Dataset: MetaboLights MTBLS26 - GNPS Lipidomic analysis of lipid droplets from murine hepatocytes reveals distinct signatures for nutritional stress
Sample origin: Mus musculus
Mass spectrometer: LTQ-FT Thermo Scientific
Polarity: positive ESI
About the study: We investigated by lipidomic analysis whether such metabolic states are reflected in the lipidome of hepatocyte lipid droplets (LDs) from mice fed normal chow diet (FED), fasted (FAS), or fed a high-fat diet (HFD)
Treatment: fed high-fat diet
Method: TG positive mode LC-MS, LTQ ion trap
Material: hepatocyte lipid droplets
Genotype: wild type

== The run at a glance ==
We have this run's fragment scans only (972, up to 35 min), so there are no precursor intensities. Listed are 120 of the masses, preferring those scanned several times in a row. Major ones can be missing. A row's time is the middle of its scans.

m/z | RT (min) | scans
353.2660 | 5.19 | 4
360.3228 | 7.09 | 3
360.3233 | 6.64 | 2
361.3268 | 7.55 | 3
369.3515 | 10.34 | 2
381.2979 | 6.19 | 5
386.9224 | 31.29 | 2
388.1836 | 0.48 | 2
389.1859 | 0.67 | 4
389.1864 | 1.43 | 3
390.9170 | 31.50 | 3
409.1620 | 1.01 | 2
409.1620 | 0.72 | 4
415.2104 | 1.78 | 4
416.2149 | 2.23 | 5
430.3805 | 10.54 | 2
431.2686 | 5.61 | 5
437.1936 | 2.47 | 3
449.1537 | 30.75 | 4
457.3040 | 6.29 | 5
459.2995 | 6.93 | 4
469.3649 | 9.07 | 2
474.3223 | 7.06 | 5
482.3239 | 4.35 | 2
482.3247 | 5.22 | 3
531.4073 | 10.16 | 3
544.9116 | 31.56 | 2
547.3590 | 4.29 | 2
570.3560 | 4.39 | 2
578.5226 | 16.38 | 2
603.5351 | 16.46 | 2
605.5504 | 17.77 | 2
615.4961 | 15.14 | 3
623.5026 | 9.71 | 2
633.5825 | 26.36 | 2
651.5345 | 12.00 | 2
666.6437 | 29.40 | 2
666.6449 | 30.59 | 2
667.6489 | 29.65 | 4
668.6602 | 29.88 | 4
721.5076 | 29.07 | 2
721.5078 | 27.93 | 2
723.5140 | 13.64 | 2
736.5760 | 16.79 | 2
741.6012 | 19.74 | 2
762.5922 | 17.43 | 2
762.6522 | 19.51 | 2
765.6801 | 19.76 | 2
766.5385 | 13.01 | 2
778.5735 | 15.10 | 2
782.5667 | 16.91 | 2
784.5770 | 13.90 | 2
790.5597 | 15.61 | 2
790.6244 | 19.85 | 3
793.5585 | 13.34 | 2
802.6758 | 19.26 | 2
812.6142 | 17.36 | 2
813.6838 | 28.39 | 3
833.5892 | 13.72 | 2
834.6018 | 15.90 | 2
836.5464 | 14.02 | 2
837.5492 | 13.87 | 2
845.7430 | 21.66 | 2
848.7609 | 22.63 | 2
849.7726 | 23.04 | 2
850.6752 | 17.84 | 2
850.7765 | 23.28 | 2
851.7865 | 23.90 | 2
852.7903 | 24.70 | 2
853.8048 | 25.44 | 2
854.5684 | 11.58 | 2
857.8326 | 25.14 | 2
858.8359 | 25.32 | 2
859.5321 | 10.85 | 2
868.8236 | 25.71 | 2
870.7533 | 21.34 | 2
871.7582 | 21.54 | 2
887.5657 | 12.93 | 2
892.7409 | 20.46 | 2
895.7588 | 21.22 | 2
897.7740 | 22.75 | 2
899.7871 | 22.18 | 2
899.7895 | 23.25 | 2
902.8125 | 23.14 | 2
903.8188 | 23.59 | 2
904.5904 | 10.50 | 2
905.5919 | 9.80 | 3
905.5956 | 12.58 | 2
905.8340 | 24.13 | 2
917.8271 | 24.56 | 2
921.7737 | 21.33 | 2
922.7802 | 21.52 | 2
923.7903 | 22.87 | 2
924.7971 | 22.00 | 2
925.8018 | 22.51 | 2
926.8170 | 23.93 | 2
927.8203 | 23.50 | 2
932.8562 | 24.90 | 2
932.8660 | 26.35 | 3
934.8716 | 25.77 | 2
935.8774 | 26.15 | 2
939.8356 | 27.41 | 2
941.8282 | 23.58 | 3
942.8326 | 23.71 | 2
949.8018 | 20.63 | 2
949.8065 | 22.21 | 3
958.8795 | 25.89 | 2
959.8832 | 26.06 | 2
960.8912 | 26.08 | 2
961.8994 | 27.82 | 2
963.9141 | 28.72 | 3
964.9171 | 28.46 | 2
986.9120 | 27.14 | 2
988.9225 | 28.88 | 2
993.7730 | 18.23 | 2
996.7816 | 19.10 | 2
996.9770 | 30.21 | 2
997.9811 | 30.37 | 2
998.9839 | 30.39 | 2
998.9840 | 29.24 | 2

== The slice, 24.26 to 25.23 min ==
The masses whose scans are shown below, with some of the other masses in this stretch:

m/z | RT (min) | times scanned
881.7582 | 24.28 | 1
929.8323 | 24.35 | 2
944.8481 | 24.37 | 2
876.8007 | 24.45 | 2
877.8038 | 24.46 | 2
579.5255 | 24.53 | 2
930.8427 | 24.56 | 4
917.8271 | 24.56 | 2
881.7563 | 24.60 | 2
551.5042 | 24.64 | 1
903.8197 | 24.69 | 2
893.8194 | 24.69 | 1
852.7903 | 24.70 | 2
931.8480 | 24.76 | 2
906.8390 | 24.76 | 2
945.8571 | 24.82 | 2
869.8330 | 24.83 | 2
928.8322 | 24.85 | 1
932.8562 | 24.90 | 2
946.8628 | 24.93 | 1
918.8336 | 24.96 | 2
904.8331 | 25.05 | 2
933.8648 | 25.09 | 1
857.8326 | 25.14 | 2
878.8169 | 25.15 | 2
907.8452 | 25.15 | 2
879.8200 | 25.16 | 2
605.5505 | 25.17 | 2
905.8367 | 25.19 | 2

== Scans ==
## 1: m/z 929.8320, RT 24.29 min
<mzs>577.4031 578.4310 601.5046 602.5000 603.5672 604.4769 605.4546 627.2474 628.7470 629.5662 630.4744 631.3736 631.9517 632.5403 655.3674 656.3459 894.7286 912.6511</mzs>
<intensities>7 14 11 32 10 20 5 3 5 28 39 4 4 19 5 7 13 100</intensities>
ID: Best ion formula, uncertain: C59H110NO6+. What was isolated is the M+1 isotope of that ion.

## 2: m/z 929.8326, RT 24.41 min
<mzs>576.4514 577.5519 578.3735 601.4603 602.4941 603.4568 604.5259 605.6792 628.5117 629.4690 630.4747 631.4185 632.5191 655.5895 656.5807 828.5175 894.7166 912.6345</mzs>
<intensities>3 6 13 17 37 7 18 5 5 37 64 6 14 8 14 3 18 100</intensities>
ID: Best ion formula, uncertain: C59H110NO6+. What was isolated is the M+1 isotope of that ion.

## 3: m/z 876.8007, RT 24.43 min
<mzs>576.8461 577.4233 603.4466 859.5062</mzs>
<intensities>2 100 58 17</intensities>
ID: Best ion formula, uncertain: C55H106NO6+. A better scan would help confirm this. Much of the strong signal is not assigned to this ion.

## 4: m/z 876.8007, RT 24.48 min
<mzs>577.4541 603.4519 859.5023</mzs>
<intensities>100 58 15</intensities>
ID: Best ion formula, uncertain: C55H106NO6+. A better scan would help confirm this. Much of the strong signal is not assigned to this ion.

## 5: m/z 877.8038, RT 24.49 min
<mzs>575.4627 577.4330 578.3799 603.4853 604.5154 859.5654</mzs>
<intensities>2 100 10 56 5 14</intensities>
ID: Best ion formula, uncertain: C54H105N2O6+. This ion alone may not settle the call. Much of the strong signal is not assigned to this ion.

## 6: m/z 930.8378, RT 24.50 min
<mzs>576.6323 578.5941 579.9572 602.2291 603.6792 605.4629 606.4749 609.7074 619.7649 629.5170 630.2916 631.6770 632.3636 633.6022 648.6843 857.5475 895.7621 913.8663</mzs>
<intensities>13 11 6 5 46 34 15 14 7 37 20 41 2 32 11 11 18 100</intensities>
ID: Best ion formula, uncertain: C59H110NO6+. What was isolated is the M+2 isotope of that ion. (p = 0.57)

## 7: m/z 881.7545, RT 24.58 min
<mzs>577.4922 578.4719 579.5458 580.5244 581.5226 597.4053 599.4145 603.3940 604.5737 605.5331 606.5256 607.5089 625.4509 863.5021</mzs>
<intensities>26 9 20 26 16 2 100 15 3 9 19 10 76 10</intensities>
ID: Best ion formula, uncertain: C55H102NaO6+. This ion alone may not settle the call. Much of the strong signal is not assigned to this ion.

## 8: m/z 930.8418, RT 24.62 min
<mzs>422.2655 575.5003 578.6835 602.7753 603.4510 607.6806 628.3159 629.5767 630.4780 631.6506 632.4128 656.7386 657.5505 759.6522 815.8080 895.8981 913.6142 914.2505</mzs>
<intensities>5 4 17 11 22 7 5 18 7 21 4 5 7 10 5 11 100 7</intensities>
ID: Best ion formula, uncertain: C59H112NO6+. Much of the strong signal is not assigned to this ion.

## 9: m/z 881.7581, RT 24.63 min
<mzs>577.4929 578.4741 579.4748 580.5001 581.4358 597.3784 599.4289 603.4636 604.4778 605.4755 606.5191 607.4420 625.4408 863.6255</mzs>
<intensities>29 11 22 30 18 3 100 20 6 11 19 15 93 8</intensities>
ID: Best ion formula, uncertain: C55H102NaO6+.
Peak formulas, by exact mass: 577.4929: C38H66NaO2+; 579.4748: C37H64NaO3+; 599.4289: C35H60NaO6+

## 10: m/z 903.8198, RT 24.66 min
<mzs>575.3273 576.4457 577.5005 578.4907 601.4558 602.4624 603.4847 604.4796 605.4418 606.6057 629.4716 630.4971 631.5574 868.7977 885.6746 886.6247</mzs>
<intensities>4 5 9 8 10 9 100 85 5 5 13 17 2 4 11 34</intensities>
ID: Best ion formula, uncertain: C57H108NO6+. What was isolated is the M+1 isotope of that ion.

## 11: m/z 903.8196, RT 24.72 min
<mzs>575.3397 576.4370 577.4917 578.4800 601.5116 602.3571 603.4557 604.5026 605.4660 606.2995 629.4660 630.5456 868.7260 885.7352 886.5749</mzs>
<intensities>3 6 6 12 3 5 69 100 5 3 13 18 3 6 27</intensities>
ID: Best ion formula, uncertain: C57H108NO6+.

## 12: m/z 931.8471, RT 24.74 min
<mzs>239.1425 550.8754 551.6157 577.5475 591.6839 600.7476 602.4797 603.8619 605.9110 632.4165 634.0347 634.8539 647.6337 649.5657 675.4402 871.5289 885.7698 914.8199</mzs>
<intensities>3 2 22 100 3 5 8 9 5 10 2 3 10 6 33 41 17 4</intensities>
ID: Best ion formula, uncertain: C59H112NO6+. What was isolated is the M+1 isotope of that ion. (p = 0.67)

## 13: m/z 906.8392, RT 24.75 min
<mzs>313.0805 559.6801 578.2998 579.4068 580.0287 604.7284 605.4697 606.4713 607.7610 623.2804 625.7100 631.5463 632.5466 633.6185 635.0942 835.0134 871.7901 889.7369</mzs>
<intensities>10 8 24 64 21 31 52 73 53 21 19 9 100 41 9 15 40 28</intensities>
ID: Best ion formula, uncertain: C57H112NO6+. A better scan would help confirm this. Much of the strong signal is not assigned to this ion.

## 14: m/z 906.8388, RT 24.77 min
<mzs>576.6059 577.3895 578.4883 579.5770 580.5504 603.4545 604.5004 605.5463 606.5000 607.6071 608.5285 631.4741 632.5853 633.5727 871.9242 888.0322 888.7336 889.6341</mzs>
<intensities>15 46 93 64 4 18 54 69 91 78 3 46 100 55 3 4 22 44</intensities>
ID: Best ion formula, uncertain: C57H112NO6+. A better scan would help confirm this. (p = 0.69).
Peak formulas, by exact mass: 576.6059: C39H78NO+; 605.5463: C39H73O4+; 607.6071: C40H79O3+; 632.5853: C37H78NO6+

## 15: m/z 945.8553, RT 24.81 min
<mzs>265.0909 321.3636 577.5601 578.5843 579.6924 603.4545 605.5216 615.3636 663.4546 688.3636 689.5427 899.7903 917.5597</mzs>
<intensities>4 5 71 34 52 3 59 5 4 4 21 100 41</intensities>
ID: Best ion formula, uncertain: C59H113N2O6+. This ion alone may not settle the call. (p = 0.63).
Peak formulas, by exact mass: 577.5601: C38H73O3+; 578.5843: C38H76NO2+; 605.5216: C37H69N2O4+

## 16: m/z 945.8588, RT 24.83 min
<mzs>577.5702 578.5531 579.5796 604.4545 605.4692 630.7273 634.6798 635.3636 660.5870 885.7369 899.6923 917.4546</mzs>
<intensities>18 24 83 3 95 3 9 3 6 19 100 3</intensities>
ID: Best ion formula, uncertain: C59H113N2O6+. This ion alone may not settle the call. (p = 0.56).
Peak formulas, by exact mass: 577.5702: C37H73N2O2+; 578.5531: C37H72NO3+; 579.5796: C37H75N2O2+; 634.6798: C43H88NO+; 660.5870: C42H78NO4+

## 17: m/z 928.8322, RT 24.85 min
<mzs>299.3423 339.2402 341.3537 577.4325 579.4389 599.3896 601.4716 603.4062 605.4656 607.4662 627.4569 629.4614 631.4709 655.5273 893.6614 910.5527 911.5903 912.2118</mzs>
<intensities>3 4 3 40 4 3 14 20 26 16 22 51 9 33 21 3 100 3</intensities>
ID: Best ion formula, uncertain: C59H110NO6+. Much of the strong signal is not assigned to this ion.

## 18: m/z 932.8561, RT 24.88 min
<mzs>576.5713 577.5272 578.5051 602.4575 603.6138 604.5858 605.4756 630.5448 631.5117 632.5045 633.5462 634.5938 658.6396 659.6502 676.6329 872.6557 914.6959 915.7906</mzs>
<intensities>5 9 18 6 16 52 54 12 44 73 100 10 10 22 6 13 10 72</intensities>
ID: Best ion formula, uncertain: C59H114NO6+. A better scan would help confirm this. Much of the strong signal is not assigned to this ion.

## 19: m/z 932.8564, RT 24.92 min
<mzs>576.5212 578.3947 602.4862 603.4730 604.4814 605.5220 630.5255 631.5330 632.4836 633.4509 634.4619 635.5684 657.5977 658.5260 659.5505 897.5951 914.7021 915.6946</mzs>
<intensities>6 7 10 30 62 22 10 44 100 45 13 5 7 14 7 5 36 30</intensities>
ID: Best ion formula, uncertain: C59H114NO6+. A better scan would help confirm this. Much of the strong signal is not assigned to this ion.

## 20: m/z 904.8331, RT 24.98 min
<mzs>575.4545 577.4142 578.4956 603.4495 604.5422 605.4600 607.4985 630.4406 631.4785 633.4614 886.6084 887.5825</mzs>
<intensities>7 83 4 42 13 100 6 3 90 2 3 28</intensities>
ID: Best ion formula, uncertain: C57H110NO6+. A better scan would help confirm this. Much of the strong signal is not assigned to this ion.

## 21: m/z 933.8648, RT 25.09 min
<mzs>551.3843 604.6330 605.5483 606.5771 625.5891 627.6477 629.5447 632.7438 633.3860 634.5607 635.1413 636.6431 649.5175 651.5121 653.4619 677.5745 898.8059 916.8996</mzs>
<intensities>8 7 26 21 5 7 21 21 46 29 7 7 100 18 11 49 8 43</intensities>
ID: Best ion formula, uncertain: C58H113N2O6+. This ion alone may not settle the call. Much of the strong signal is not assigned to this ion.

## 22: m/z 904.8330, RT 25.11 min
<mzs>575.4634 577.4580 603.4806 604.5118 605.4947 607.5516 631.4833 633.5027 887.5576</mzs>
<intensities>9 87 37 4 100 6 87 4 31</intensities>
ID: Best ion formula, uncertain: C57H110NO6+. Much of the strong signal is not assigned to this ion.

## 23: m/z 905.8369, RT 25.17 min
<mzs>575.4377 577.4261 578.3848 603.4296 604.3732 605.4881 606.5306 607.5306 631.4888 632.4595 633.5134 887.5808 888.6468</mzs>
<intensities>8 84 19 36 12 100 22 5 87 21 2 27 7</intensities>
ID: Best ion formula, uncertain: C57H110NO6+. What was isolated is the M+1 isotope of that ion.

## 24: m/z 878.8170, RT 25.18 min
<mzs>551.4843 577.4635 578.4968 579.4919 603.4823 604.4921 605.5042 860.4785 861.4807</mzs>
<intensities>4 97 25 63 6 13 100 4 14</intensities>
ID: Best ion formula, uncertain: C55H108NO6+. A better scan would help confirm this. Much of the strong signal is not assigned to this ion.

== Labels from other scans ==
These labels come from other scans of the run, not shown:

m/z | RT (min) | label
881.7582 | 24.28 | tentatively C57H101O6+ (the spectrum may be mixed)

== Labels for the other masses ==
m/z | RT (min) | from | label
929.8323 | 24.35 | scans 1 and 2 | perhaps an isotope peak of C59H110NO6+
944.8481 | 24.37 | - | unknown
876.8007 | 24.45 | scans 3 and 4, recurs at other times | tentatively C55H106NO6+ (the spectrum may be mixed) (perhaps background, or a peak's tail)
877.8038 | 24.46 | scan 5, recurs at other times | tentatively C54H105N2O6+ (the spectrum may be mixed) (perhaps background, or a peak's tail)
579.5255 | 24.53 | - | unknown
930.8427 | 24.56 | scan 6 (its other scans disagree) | perhaps an isotope peak of C59H110NO6+
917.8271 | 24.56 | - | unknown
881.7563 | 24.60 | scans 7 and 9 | tentatively C55H102NaO6+ (the spectrum may be mixed)
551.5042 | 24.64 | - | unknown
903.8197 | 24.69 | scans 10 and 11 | perhaps an isotope peak of C57H108NO6+
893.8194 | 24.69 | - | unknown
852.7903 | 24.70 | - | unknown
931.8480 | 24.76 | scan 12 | perhaps an isotope peak of C59H112NO6+
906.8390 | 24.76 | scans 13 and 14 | tentatively C57H112NO6+ (the spectrum may be mixed)
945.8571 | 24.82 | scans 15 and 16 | tentatively C59H113N2O6+
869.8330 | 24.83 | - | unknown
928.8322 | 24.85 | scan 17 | tentatively C59H110NO6+ (the spectrum may be mixed)
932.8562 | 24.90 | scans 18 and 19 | tentatively C59H114NO6+ (the spectrum may be mixed)
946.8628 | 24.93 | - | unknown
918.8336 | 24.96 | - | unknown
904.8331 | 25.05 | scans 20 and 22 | tentatively C57H110NO6+ (the spectrum may be mixed)
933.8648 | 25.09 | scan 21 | tentatively C58H113N2O6+ (the spectrum may be mixed)
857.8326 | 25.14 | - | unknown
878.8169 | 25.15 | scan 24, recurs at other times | tentatively C55H108NO6+ (the spectrum may be mixed) (perhaps background, or a peak's tail)
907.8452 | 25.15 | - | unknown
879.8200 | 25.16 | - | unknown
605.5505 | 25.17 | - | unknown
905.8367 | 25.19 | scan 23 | perhaps an isotope peak of C57H110NO6+